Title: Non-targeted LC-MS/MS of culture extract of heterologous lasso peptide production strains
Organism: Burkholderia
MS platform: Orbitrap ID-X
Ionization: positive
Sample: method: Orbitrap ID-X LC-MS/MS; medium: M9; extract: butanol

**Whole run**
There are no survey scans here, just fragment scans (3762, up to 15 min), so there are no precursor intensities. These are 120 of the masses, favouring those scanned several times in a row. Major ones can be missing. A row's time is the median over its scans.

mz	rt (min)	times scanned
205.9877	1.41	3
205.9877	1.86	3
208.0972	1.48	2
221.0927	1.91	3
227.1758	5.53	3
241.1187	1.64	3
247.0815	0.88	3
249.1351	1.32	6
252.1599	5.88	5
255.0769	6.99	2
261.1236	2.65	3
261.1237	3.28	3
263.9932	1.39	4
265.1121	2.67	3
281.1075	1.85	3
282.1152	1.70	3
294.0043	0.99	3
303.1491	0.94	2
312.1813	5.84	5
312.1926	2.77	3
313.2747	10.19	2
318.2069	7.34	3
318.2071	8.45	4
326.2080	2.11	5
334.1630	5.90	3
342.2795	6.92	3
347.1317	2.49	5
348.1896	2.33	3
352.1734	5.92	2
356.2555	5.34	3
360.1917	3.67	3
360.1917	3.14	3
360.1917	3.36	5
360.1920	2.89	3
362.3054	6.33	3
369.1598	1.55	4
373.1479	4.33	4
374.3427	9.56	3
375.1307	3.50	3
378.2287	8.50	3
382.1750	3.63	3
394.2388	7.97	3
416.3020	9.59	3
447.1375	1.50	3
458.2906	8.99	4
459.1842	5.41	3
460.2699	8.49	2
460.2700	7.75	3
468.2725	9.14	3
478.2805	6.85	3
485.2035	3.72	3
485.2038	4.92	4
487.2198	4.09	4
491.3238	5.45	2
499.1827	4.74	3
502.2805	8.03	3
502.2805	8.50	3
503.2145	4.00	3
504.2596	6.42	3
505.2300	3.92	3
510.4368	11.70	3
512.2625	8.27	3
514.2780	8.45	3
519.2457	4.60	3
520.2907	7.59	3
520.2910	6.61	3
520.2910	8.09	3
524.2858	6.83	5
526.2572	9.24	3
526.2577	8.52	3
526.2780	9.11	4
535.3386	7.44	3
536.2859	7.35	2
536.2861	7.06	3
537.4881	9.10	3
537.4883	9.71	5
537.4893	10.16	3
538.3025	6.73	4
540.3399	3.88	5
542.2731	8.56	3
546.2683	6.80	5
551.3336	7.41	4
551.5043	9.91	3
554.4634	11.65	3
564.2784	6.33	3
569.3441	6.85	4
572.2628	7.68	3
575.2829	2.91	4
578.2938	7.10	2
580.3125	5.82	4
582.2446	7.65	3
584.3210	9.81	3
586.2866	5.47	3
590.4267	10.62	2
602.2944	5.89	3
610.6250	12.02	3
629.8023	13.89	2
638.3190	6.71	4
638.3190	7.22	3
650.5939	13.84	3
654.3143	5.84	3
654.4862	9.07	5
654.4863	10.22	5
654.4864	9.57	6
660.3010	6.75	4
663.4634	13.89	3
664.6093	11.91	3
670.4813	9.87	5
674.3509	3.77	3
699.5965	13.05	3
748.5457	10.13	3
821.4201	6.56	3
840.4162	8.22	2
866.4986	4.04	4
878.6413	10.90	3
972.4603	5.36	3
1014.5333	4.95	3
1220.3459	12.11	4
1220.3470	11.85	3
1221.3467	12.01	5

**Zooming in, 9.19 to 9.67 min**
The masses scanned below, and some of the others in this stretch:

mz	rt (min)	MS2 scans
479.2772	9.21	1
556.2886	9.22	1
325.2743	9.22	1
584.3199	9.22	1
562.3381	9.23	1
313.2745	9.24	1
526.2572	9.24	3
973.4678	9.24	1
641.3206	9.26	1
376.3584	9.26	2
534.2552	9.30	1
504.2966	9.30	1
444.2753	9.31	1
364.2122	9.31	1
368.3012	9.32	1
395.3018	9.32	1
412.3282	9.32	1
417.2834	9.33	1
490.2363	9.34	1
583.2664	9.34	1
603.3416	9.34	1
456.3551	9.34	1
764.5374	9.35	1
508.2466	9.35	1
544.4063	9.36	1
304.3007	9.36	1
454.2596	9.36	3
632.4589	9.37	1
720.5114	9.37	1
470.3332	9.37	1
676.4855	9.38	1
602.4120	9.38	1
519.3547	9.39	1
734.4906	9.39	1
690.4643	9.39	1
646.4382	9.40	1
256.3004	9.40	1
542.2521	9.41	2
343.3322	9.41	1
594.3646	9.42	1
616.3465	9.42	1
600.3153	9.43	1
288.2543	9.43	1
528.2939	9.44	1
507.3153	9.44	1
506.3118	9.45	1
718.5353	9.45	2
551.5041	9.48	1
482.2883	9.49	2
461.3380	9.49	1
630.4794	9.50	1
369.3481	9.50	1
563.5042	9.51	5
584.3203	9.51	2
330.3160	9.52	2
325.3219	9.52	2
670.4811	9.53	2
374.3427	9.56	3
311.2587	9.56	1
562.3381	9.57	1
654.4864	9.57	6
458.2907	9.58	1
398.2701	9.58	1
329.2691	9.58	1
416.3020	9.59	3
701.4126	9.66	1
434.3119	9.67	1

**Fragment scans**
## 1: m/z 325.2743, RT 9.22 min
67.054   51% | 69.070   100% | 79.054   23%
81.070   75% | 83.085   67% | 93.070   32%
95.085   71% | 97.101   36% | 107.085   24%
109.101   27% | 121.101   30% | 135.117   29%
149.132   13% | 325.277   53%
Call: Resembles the [M+H-H2O]+ spectrum of MG 16:1 (m/z 311.2581); the precursor differs by +CH2. (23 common, 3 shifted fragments) That gives C20H37O3+. Likely change: one more CH2 (methylated form or homolog).
Assigned peaks:
m/z 67.054 C5H7+
m/z 69.070 C5H9+
m/z 79.054 C6H7+
m/z 81.070 C6H9+
m/z 83.085 C6H11+
m/z 93.070 C7H9+
m/z 95.085 C7H11+
m/z 97.101 C7H13+
m/z 107.085 C8H11+
m/z 109.101 C8H13+
m/z 121.101 C9H13+
m/z 135.117 C10H15+
m/z 149.132 C11H17+
m/z 325.277 C20H37O3+ (precursor)

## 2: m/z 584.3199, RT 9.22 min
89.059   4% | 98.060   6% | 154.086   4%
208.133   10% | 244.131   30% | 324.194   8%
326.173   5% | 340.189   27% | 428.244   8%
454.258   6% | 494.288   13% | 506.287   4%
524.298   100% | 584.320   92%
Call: Likely formula C31H47NO8 ([M+Na]+, ion C31H47NNaO8+). (p = 0.98).
Assigned peaks:
m/z 98.060 C5H8NO+
m/z 154.086 C8H12NO2+
m/z 208.133 C12H18NO2+
m/z 244.131 C13H19NNaO2+
m/z 324.194 C19H27NNaO2+
m/z 326.173 C18H25NNaO3+
m/z 340.189 C19H27NNaO3+
m/z 428.244 C25H34NO5+
m/z 494.288 C28H41NNaO5+ (C3H6O3 lost)
m/z 506.287 C29H41NNaO5+ (C2H6O3 lost)
m/z 524.298 C29H43NNaO6+ (C2H4O2 lost)
m/z 584.320 C31H47NNaO8+ (precursor)

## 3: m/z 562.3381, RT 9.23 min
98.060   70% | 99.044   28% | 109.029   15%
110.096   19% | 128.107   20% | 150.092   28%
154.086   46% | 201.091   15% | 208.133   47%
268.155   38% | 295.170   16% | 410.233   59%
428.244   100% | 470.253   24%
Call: Appears at about the same time as scan 2, and together they fit one molecule, C31H47NO8, as [M+Na]+ there and [M+H]+ here. Tentatively CCCC(=O)CC1CC2(CO2)C(O)C(C=CC(C)=CCC2OC(C)C(NC(=O)C=CC(C)OC(C)=O)CC2C)O1 or a related isomer (C31H47NO8, [M+H]+). (p = 0.50).
Assigned peaks:
m/z 98.060 C5H8NO+
m/z 99.044 C5H7O2+
m/z 109.029 C6H5O2+
m/z 110.096 C7H12N+
m/z 128.107 C7H14NO+
m/z 150.092 C9H12NO+
m/z 154.086 C8H12NO2+
m/z 201.091 C13H13O2+
m/z 208.133 C12H18NO2+
m/z 268.155 C14H22NO4+
m/z 295.170 C20H23O2+
m/z 428.244 C25H34NO5+

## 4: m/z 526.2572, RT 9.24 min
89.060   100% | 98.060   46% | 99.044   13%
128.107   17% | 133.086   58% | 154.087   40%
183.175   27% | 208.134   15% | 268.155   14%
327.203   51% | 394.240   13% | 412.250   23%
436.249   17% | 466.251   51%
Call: Best ion formula, uncertain: C27H41ClNO7+. (p = 0.71).
Assigned peaks:
m/z 98.060 C5H8NO+
m/z 99.044 C5H7O2+
m/z 128.107 C7H14NO+
m/z 154.087 C8H12NO2+
m/z 183.175 C12H23O+
m/z 208.134 C12H18NO2+
m/z 268.155 C14H22NO4+
m/z 436.249 C27H34NO4+

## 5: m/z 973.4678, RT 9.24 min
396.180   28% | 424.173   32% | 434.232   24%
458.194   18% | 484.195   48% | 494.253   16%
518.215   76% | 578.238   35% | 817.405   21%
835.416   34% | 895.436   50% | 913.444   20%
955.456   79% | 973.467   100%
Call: Losses from the precursor: H2O to 955.456, C2H4O2 to 913.444.

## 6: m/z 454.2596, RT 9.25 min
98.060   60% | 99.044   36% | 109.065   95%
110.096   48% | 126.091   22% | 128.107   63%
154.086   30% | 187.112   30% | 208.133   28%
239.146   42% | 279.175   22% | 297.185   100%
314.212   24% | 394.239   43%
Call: Tentatively C=C1CC2(CO2)C(O)C(C=CC(C)=CCC2OC(C)C(NC(=O)C=CC(C)OC(C)=O)CC2C)O1 or a related isomer (C27H39NO7, [M+H-2H2O]+). (p = 0.51).
Assigned peaks:
m/z 98.060 C5H8NO+
m/z 99.044 C5H7O2+
m/z 109.065 C7H9O+
m/z 110.096 C7H12N+
m/z 126.091 C7H12NO+
m/z 128.107 C7H14NO+
m/z 154.086 C8H12NO2+
m/z 187.112 C13H15O+
m/z 208.133 C12H18NO2+
m/z 279.175 C20H23O+
m/z 297.185 C20H25O2+
m/z 314.212 C20H28NO2+
m/z 394.239 C25H32NO3+ (C2H4O2 lost)
Chance of each structure for C27H39NO7 [M+H-2H2O]+:
C=C1CC2(CO2)C(O)C(C=CC(C)=CCC2OC(C)C(NC(=O)C=CC(C)OC(C)=O)CC2C)O1: 32%
not listed: 68%

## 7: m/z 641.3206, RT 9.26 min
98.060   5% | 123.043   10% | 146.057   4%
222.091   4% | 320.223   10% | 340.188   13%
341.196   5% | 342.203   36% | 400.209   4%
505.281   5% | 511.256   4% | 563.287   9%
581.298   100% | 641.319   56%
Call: Tentative formulas, best first: C36H46N2NaO7+ 0.08. Losses from the precursor: C2H4O2 to 581.298.

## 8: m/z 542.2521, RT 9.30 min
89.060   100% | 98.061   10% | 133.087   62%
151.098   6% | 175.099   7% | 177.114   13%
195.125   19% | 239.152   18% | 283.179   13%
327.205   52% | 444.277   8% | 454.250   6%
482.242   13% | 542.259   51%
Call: Low-mass fragments fit 89.060 C4H9O2+. Often a marker: 89.060 (polyethylene glycol unit); isomers are possible.

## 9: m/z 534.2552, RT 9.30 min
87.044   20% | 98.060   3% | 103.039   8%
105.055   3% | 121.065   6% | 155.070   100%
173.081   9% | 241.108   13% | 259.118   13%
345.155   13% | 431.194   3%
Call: Tentatively CC1CC(=O)OC(C)CC(=O)OC(C)CC(=O)OC(C)CC(=O)OC(C)CC(=O)OC(C)CC(=O)O1 (C24H36O12, [M+NH4]+). (p = 0.61).
Assigned peaks:
m/z 87.044 C4H7O2+
m/z 103.039 C4H7O3+
m/z 121.065 C8H9O+
m/z 155.070 C8H11O3+
m/z 173.081 C8H13O4+
m/z 259.118 C12H19O6+
m/z 345.155 C16H25O8+
Chance of each structure for C24H36O12 [M+NH4]+:
CC1CC(=O)OC(C)CC(=O)OC(C)CC(=O)OC(C)CC(=O)OC(C)CC(=O)OC(C)CC(=O)O1: 61%
CCC1OC(=O)C(CC)OC(=O)C(CC)OC(=O)C(CC)OC(=O)C(CC)OC(=O)C(CC)OC1=O: 9%
not listed: 30%

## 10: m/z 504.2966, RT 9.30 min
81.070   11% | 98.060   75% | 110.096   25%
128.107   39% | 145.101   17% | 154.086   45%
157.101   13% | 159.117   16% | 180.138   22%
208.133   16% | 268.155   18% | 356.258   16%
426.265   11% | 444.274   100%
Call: Likely formula C28H41NO7 ([M+H]+, ion C28H42NO7+). (p = 0.75).
Assigned peaks:
m/z 81.070 C6H9+
m/z 98.060 C5H8NO+
m/z 110.096 C7H12N+
m/z 128.107 C7H14NO+
m/z 145.101 C11H13+
m/z 154.086 C8H12NO2+
m/z 157.101 C12H13+
m/z 159.117 C12H15+
m/z 180.138 C11H18NO+
m/z 208.133 C12H18NO2+
m/z 268.155 C14H22NO4+
m/z 356.258 C23H34NO2+
m/z 426.265 C26H36NO4+ (C2H6O3 lost)
m/z 444.274 C26H38NO5+ (C2H4O2 lost)
Chance of each structure:
CC(=O)OC(C)C=CC(=O)NC1CC(C)C(CC=C(C)C=CC2OC3(CC3)CC3(CO3)C2O)OC1C as [M+H]+: 18%
Spliceostatin B, C=C1CC(C=CC(C)=CCC2OC(C)C(NC(=O)C=CC(C)OC(C)=O)CC2C)OC(CC(=O)O)C1 as [M+H]+: 9%
COC1(C)CC2(CO2)C(O)C(C=CC(C)=CCC2OC(C)C(NC(=O)C=CC(C)OC(C)=O)CC2C)O1 as [M+H-H2O]+: 3%
not listed: 70%

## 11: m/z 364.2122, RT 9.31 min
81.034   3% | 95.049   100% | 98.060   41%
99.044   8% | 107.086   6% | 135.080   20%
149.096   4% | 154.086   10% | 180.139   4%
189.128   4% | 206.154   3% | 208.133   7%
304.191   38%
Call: The ion is C20H30NO5+. (p = 1.00).
Assigned peaks:
m/z 95.049 C6H7O+
m/z 98.060 C5H8NO+
m/z 99.044 C5H7O2+
m/z 107.086 C8H11+
m/z 135.080 C9H11O+
m/z 149.096 C10H13O+
m/z 154.086 C8H12NO2+
m/z 208.133 C12H18NO2+
m/z 304.191 C18H26NO3+ (C2H4O2 lost)

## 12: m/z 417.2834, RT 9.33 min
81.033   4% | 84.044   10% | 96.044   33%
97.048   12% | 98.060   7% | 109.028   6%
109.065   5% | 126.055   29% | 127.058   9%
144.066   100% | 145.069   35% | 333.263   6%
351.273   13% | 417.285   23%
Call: The ion is C20H42NaO7+. Another ion of the same compound would help confirm this. Much of the strong signal is not assigned to this ion.

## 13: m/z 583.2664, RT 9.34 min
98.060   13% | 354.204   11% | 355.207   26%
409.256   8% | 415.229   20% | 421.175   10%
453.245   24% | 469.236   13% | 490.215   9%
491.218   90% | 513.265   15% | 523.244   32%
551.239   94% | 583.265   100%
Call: Losses from the precursor: CH4O to 551.239, C2H4O2 to 523.244. Low-mass fragments fit 98.060 C5H8NO+.

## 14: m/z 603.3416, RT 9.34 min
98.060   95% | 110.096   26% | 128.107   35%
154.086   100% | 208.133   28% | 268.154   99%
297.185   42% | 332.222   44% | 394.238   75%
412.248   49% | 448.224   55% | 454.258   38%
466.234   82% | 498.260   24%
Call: Low-mass fragments fit 154.086 C8H12NO2+, 128.107 C7H14NO+, 110.096 C7H12N+, 98.060 C5H8NO+.

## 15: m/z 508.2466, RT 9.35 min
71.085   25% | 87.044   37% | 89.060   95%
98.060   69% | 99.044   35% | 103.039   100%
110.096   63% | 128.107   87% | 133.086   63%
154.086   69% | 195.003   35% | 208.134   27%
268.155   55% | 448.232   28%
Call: The ion is C27H39ClNO6+. Another ion of the same compound would help confirm this. (p = 0.93).
Assigned peaks:
m/z 71.085 C5H11+
m/z 87.044 C4H7O2+
m/z 98.060 C5H8NO+
m/z 99.044 C5H7O2+
m/z 103.039 C4H7O3+
m/z 110.096 C7H12N+
m/z 128.107 C7H14NO+
m/z 154.086 C8H12NO2+
m/z 208.134 C12H18NO2+
m/z 268.155 C14H22NO4+

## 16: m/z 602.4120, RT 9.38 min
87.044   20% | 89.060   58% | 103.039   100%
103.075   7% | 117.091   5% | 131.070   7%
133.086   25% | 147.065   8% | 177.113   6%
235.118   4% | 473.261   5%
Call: Likely formula C28H56O12 ([M+NH4]+, ion C28H60NO12+). (p = 0.99).
Assigned peaks:
m/z 87.044 C4H7O2+
m/z 89.060 C4H9O2+
m/z 103.039 C4H7O3+
m/z 103.075 C5H11O2+
m/z 117.091 C6H13O2+
m/z 131.070 C6H11O3+
m/z 133.086 C6H13O3+
m/z 147.065 C6H11O4+
m/z 177.113 C8H17O4+
m/z 473.261 C20H41O12+
Chance of each structure for C28H56O12 [M+NH4]+:
CCCCCCCCOCCOCCOCCOCCOCCOCCOCCOCCOCCOCC(=O)O: 43%
CCCCOCCOCCOCCOCCOCCOCCOCCOCCOCCOCC(=O)OC(C)(C)C: 8%
not listed: 49%

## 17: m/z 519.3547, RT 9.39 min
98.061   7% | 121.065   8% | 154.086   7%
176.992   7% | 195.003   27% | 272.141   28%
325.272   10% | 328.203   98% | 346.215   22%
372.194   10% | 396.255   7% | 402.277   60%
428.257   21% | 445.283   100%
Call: Tentative formulas, best first: C28H47N4O5+ 0.15. Low-mass fragments fit 154.086 C8H12NO2+, 121.065 C8H9O+, 98.061 C5H8NO+.

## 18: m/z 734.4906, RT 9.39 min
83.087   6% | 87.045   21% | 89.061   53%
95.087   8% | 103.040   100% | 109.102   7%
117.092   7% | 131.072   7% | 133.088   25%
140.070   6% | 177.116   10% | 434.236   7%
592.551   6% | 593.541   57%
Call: Best ion formula, uncertain: C34H72NO15+. The call may need more than this one scan.

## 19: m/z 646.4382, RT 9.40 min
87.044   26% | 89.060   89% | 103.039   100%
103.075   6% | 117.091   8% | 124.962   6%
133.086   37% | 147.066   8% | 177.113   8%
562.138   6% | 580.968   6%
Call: Likely formula C30H60O13 ([M+NH4]+, ion C30H64NO13+). (p = 0.99).
Assigned peaks:
m/z 87.044 C4H7O2+
m/z 89.060 C4H9O2+
m/z 103.039 C4H7O3+
m/z 103.075 C5H11O2+
m/z 117.091 C6H13O2+
m/z 133.086 C6H13O3+
m/z 147.066 C6H11O4+
Chance of each structure for C30H60O13 [M+NH4]+:
CCCCCCCCOCCOCCOCCOCCOCCOCCOCCOCCOCCOCCOCC(=O)O: 23%
CCCCOCCOCCOCCOCCOCCOCCOCCOCCOCCOCCOCC(=O)OC(C)(C)C: 22%
not listed: 55%

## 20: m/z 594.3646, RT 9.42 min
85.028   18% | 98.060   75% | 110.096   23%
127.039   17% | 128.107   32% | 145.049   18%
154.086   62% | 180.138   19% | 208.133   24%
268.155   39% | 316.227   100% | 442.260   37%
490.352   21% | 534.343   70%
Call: The ion is C32H52NO9+. (p = 0.97).
Assigned peaks:
m/z 85.028 C4H5O2+
m/z 98.060 C5H8NO+
m/z 110.096 C7H12N+
m/z 127.039 C6H7O3+
m/z 128.107 C7H14NO+
m/z 145.049 C6H9O4+
m/z 154.086 C8H12NO2+
m/z 180.138 C11H18NO+
m/z 208.133 C12H18NO2+
m/z 268.155 C14H22NO4+
m/z 316.227 C20H30NO2+
m/z 490.352 C29H48NO5+
m/z 534.343 C30H48NO7+ (C2H4O2 lost)

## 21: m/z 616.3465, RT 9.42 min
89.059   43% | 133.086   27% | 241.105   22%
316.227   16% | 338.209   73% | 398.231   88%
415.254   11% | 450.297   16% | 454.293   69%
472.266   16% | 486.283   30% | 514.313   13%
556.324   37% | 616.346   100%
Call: The ion is C32H51NNaO9+. Another ion of the same compound would help confirm this. (p = 0.95).
Assigned peaks:
m/z 241.105 C10H18NaO5+
m/z 316.227 C20H30NO2+
m/z 338.209 C20H29NNaO2+
m/z 450.297 C27H41NNaO3+
m/z 454.293 C26H41NNaO4+
m/z 472.266 C25H39NNaO6+
m/z 486.283 C26H41NNaO6+
m/z 514.313 C28H45NNaO6+
m/z 556.324 C30H47NNaO7+ (C2H4O2 lost)
m/z 616.346 C32H51NNaO9+ (precursor)

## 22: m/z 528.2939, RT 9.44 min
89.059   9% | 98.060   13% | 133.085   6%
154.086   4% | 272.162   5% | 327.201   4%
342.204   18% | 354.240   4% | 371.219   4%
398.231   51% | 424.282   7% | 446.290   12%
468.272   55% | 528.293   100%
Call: Likely formula C28H43NO7 ([M+Na]+, ion C28H43NNaO7+). (p = 1.00).
Assigned peaks:
m/z 98.060 C5H8NO+
m/z 154.086 C8H12NO2+
m/z 272.162 C15H23NNaO2+
m/z 342.204 C19H29NNaO3+
m/z 354.240 C21H33NNaO2+
m/z 371.219 C21H32NaO4+
m/z 398.231 C22H33NNaO4+
m/z 424.282 C25H39NNaO3+
m/z 446.290 C26H40NO5+ (C2H3NaO2 lost)
m/z 468.272 C26H39NNaO5+ (C2H4O2 lost)
m/z 528.293 C28H43NNaO7+ (precursor)

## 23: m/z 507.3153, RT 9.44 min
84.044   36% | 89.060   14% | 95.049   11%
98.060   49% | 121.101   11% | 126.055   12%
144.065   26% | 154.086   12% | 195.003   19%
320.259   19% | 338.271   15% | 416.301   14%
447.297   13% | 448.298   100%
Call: Likely formula C28H43NO7 ([M+H]+, ion C28H44NO7+). What was isolated is the M+1 isotope of that ion. (p = 0.78)

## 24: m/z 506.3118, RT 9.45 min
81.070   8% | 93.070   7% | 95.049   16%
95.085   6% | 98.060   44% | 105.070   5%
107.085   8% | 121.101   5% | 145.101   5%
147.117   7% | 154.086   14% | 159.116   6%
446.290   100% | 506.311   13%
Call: Appears at about the same time as scan 22, and together they fit one molecule, C28H43NO7, as [M+Na]+ there and [M+H]+ here. The ion is then C28H44NO7+.
Assigned peaks:
m/z 81.070 C6H9+
m/z 93.070 C7H9+
m/z 95.049 C6H7O+
m/z 95.085 C7H11+
m/z 98.060 C5H8NO+
m/z 105.070 C8H9+
m/z 107.085 C8H11+
m/z 121.101 C9H13+
m/z 145.101 C11H13+
m/z 147.117 C11H15+
m/z 154.086 C8H12NO2+
m/z 159.116 C12H15+
m/z 446.290 C26H40NO5+ (C2H4O2 lost)
m/z 506.311 C28H44NO7+ (precursor)

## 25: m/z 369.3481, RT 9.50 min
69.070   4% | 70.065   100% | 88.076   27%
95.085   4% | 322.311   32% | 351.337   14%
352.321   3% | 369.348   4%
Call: Likely formula C22H44N2O2 ([M+H]+, ion C22H45N2O2+). (p = 0.84).
Assigned peaks:
m/z 69.070 C5H9+
m/z 70.065 C4H8N+
m/z 88.076 C4H10NO+
m/z 322.311 C21H40NO+ (CH5NO lost)
m/z 351.337 C22H43N2O+ (H2O lost)
m/z 369.348 C22H45N2O2+ (precursor)

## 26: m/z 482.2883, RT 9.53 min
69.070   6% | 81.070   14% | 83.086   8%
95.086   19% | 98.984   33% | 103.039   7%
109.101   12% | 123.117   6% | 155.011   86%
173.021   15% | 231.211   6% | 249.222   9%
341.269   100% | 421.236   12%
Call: The ion is C22H45NO8P+. (p = 1.00). Likely class: Glycerophospholipids.
Assigned peaks:
m/z 69.070 C5H9+
m/z 81.070 C6H9+
m/z 83.086 C6H11+
m/z 95.086 C7H11+
m/z 98.984 H4O4P+
m/z 103.039 C4H7O3+
m/z 109.101 C8H13+
m/z 123.117 C9H15+
m/z 155.011 C3H8O5P+
m/z 173.021 C3H10O6P+
m/z 231.211 C17H27+
m/z 249.222 C17H29O+
m/z 341.269 C20H37O4+
m/z 421.236 C20H38O7P+ (C2H7NO lost)

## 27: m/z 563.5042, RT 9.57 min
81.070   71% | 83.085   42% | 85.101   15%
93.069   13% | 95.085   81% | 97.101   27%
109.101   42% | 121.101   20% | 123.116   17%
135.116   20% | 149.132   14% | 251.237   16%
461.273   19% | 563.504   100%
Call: The ion is C36H67O4+. (p = 0.99). Likely class: Glycerolipids.
Assigned peaks:
m/z 81.070 C6H9+
m/z 83.085 C6H11+
m/z 85.101 C6H13+
m/z 93.069 C7H9+
m/z 95.085 C7H11+
m/z 97.101 C7H13+
m/z 109.101 C8H13+
m/z 121.101 C9H13+
m/z 123.116 C9H15+
m/z 135.116 C10H15+
m/z 149.132 C11H17+
m/z 251.237 C17H31O+
m/z 563.504 C36H67O4+ (precursor)

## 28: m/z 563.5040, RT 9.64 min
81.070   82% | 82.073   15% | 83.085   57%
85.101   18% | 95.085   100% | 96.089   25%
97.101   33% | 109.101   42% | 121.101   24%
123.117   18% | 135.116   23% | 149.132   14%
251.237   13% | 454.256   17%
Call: Likely formula C36H68O5 ([M+H-H2O]+, ion C36H67O4+). (p = 0.90).
Assigned peaks:
m/z 81.070 C6H9+
m/z 83.085 C6H11+
m/z 85.101 C6H13+
m/z 95.085 C7H11+
m/z 97.101 C7H13+
m/z 109.101 C8H13+
m/z 121.101 C9H13+
m/z 123.117 C9H15+
m/z 135.116 C10H15+
m/z 149.132 C11H17+
m/z 251.237 C17H31O+

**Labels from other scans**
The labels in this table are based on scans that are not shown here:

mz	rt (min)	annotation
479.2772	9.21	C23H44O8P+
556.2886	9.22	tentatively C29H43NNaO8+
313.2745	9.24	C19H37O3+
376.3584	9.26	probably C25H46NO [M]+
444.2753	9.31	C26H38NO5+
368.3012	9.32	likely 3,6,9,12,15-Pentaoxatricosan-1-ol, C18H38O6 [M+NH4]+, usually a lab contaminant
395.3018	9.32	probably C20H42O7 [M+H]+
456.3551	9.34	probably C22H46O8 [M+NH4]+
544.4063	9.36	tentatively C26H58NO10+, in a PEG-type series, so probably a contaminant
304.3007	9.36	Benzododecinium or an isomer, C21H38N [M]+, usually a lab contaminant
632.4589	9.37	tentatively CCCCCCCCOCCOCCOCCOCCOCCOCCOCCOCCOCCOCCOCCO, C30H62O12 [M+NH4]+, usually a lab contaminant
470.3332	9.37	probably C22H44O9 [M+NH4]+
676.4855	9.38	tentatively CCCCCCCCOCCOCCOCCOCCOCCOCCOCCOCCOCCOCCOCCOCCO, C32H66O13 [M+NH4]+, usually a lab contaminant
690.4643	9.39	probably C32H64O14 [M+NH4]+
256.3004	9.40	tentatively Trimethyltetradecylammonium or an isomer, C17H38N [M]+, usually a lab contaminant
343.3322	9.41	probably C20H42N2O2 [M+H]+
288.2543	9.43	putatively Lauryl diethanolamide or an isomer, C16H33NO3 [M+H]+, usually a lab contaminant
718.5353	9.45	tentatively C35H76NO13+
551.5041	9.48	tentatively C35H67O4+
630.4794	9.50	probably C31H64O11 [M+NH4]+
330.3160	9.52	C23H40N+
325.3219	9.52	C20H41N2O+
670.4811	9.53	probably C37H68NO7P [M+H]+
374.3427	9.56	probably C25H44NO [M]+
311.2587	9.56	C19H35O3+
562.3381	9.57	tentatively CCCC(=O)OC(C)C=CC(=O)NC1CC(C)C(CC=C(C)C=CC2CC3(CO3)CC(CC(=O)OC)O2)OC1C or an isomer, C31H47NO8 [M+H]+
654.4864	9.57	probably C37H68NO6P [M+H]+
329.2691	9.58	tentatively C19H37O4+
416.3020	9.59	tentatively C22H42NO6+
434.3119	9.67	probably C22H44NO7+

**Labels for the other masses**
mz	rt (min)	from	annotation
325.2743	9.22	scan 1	C20H37O3+
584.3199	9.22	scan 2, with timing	probably [M+Na]+ of the molecule that gives 562.3381 (C31H47NO8)
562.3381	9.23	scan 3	tentatively CCCC(=O)CC1CC2(CO2)C(O)C(C=CC(C)=CCC2OC(C)C(NC(=O)C=CC(C)OC(C)=O)CC2C)O1 or an isomer, C31H47NO8 [M+H]+
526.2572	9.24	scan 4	tentatively C27H41ClNO7+
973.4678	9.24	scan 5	unknown
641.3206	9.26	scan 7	unknown
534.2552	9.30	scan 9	tentatively CC1CC(=O)OC(C)CC(=O)OC(C)CC(=O)OC(C)CC(=O)OC(C)CC(=O)OC(C)CC(=O)O1, C24H36O12 [M+NH4]+, usually a lab contaminant
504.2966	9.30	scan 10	probably C28H41NO7 [M+H]+
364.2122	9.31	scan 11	C20H30NO5+
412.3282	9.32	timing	probably [M+NH4]+ of the molecule that gives 395.3018 (C20H42O7)
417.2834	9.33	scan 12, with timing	probably [M+Na]+ of the molecule that gives 395.3018 (C20H42O7)
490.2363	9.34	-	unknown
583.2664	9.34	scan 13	unknown
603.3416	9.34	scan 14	unknown
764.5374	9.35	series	probably a PEG-type polymer or detergent, in a series with steps of C2H4O
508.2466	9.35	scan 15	probably C27H39ClNO6+
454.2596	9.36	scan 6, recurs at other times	tentatively C=C1CC2(CO2)C(O)C(C=CC(C)=CCC2OC(C)C(NC(=O)C=CC(C)OC(C)=O)CC2C)O1 or an isomer, C27H39NO7 [M+H-2H2O]+ (perhaps background, or a peak's tail)
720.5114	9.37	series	probably a PEG-type polymer or detergent, in a series with steps of C2H4O
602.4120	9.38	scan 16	probably C28H56O12 [M+NH4]+
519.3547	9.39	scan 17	unknown
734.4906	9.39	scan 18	tentatively C34H72NO15+
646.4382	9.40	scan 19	probably C30H60O13 [M+NH4]+
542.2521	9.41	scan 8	unknown
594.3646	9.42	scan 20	C32H52NO9+
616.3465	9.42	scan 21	probably C32H51NNaO9+
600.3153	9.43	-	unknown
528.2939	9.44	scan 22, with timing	probably [M+Na]+ of the molecule that gives 506.3118 (C28H43NO7)
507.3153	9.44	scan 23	perhaps an isotope peak of C28H44NO7+
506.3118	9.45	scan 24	probably C28H43NO7 [M+H]+
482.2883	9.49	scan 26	C22H45NO8P+
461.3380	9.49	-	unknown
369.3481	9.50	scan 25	probably C22H44N2O2 [M+H]+
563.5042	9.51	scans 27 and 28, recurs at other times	probably C36H68O5 [M+H-H2O]+ (perhaps background, or a peak's tail)
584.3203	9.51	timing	probably [M+Na]+ of the molecule that gives 562.3381 (C31H47NO8)
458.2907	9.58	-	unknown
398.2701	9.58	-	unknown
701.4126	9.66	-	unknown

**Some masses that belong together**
- At 9.23 min, 2 masses probably come from one molecule, tentatively CCCC(=O)CC1CC2(CO2)C(O)C(C=CC(C)=CCC2OC(C)C(NC(=O)C=CC(C)OC(C)=O)CC2C)O1 or an isomer (C31H47NO8): 562.3381 [M+H]+ and 584.3199 [M+Na]+.
- At 9.32 min, 3 masses probably come from one molecule, C20H42O7: 395.3018 [M+H]+, 417.2834 [M+Na]+ and 412.3282 [M+NH4]+.
- At 9.45 min, 2 masses probably come from one molecule, C28H43NO7: 506.3118 [M+H]+ and 528.2939 [M+Na]+.
- At 9.57 min, 2 masses probably come from one molecule, tentatively CCCC(=O)OC(C)C=CC(=O)NC1CC(C)C(CC=C(C)C=CC2CC3(CO3)CC(CC(=O)OC)O2)OC1C or an isomer (C31H47NO8): 562.3381 [M+H]+ and 584.3203 [M+Na]+.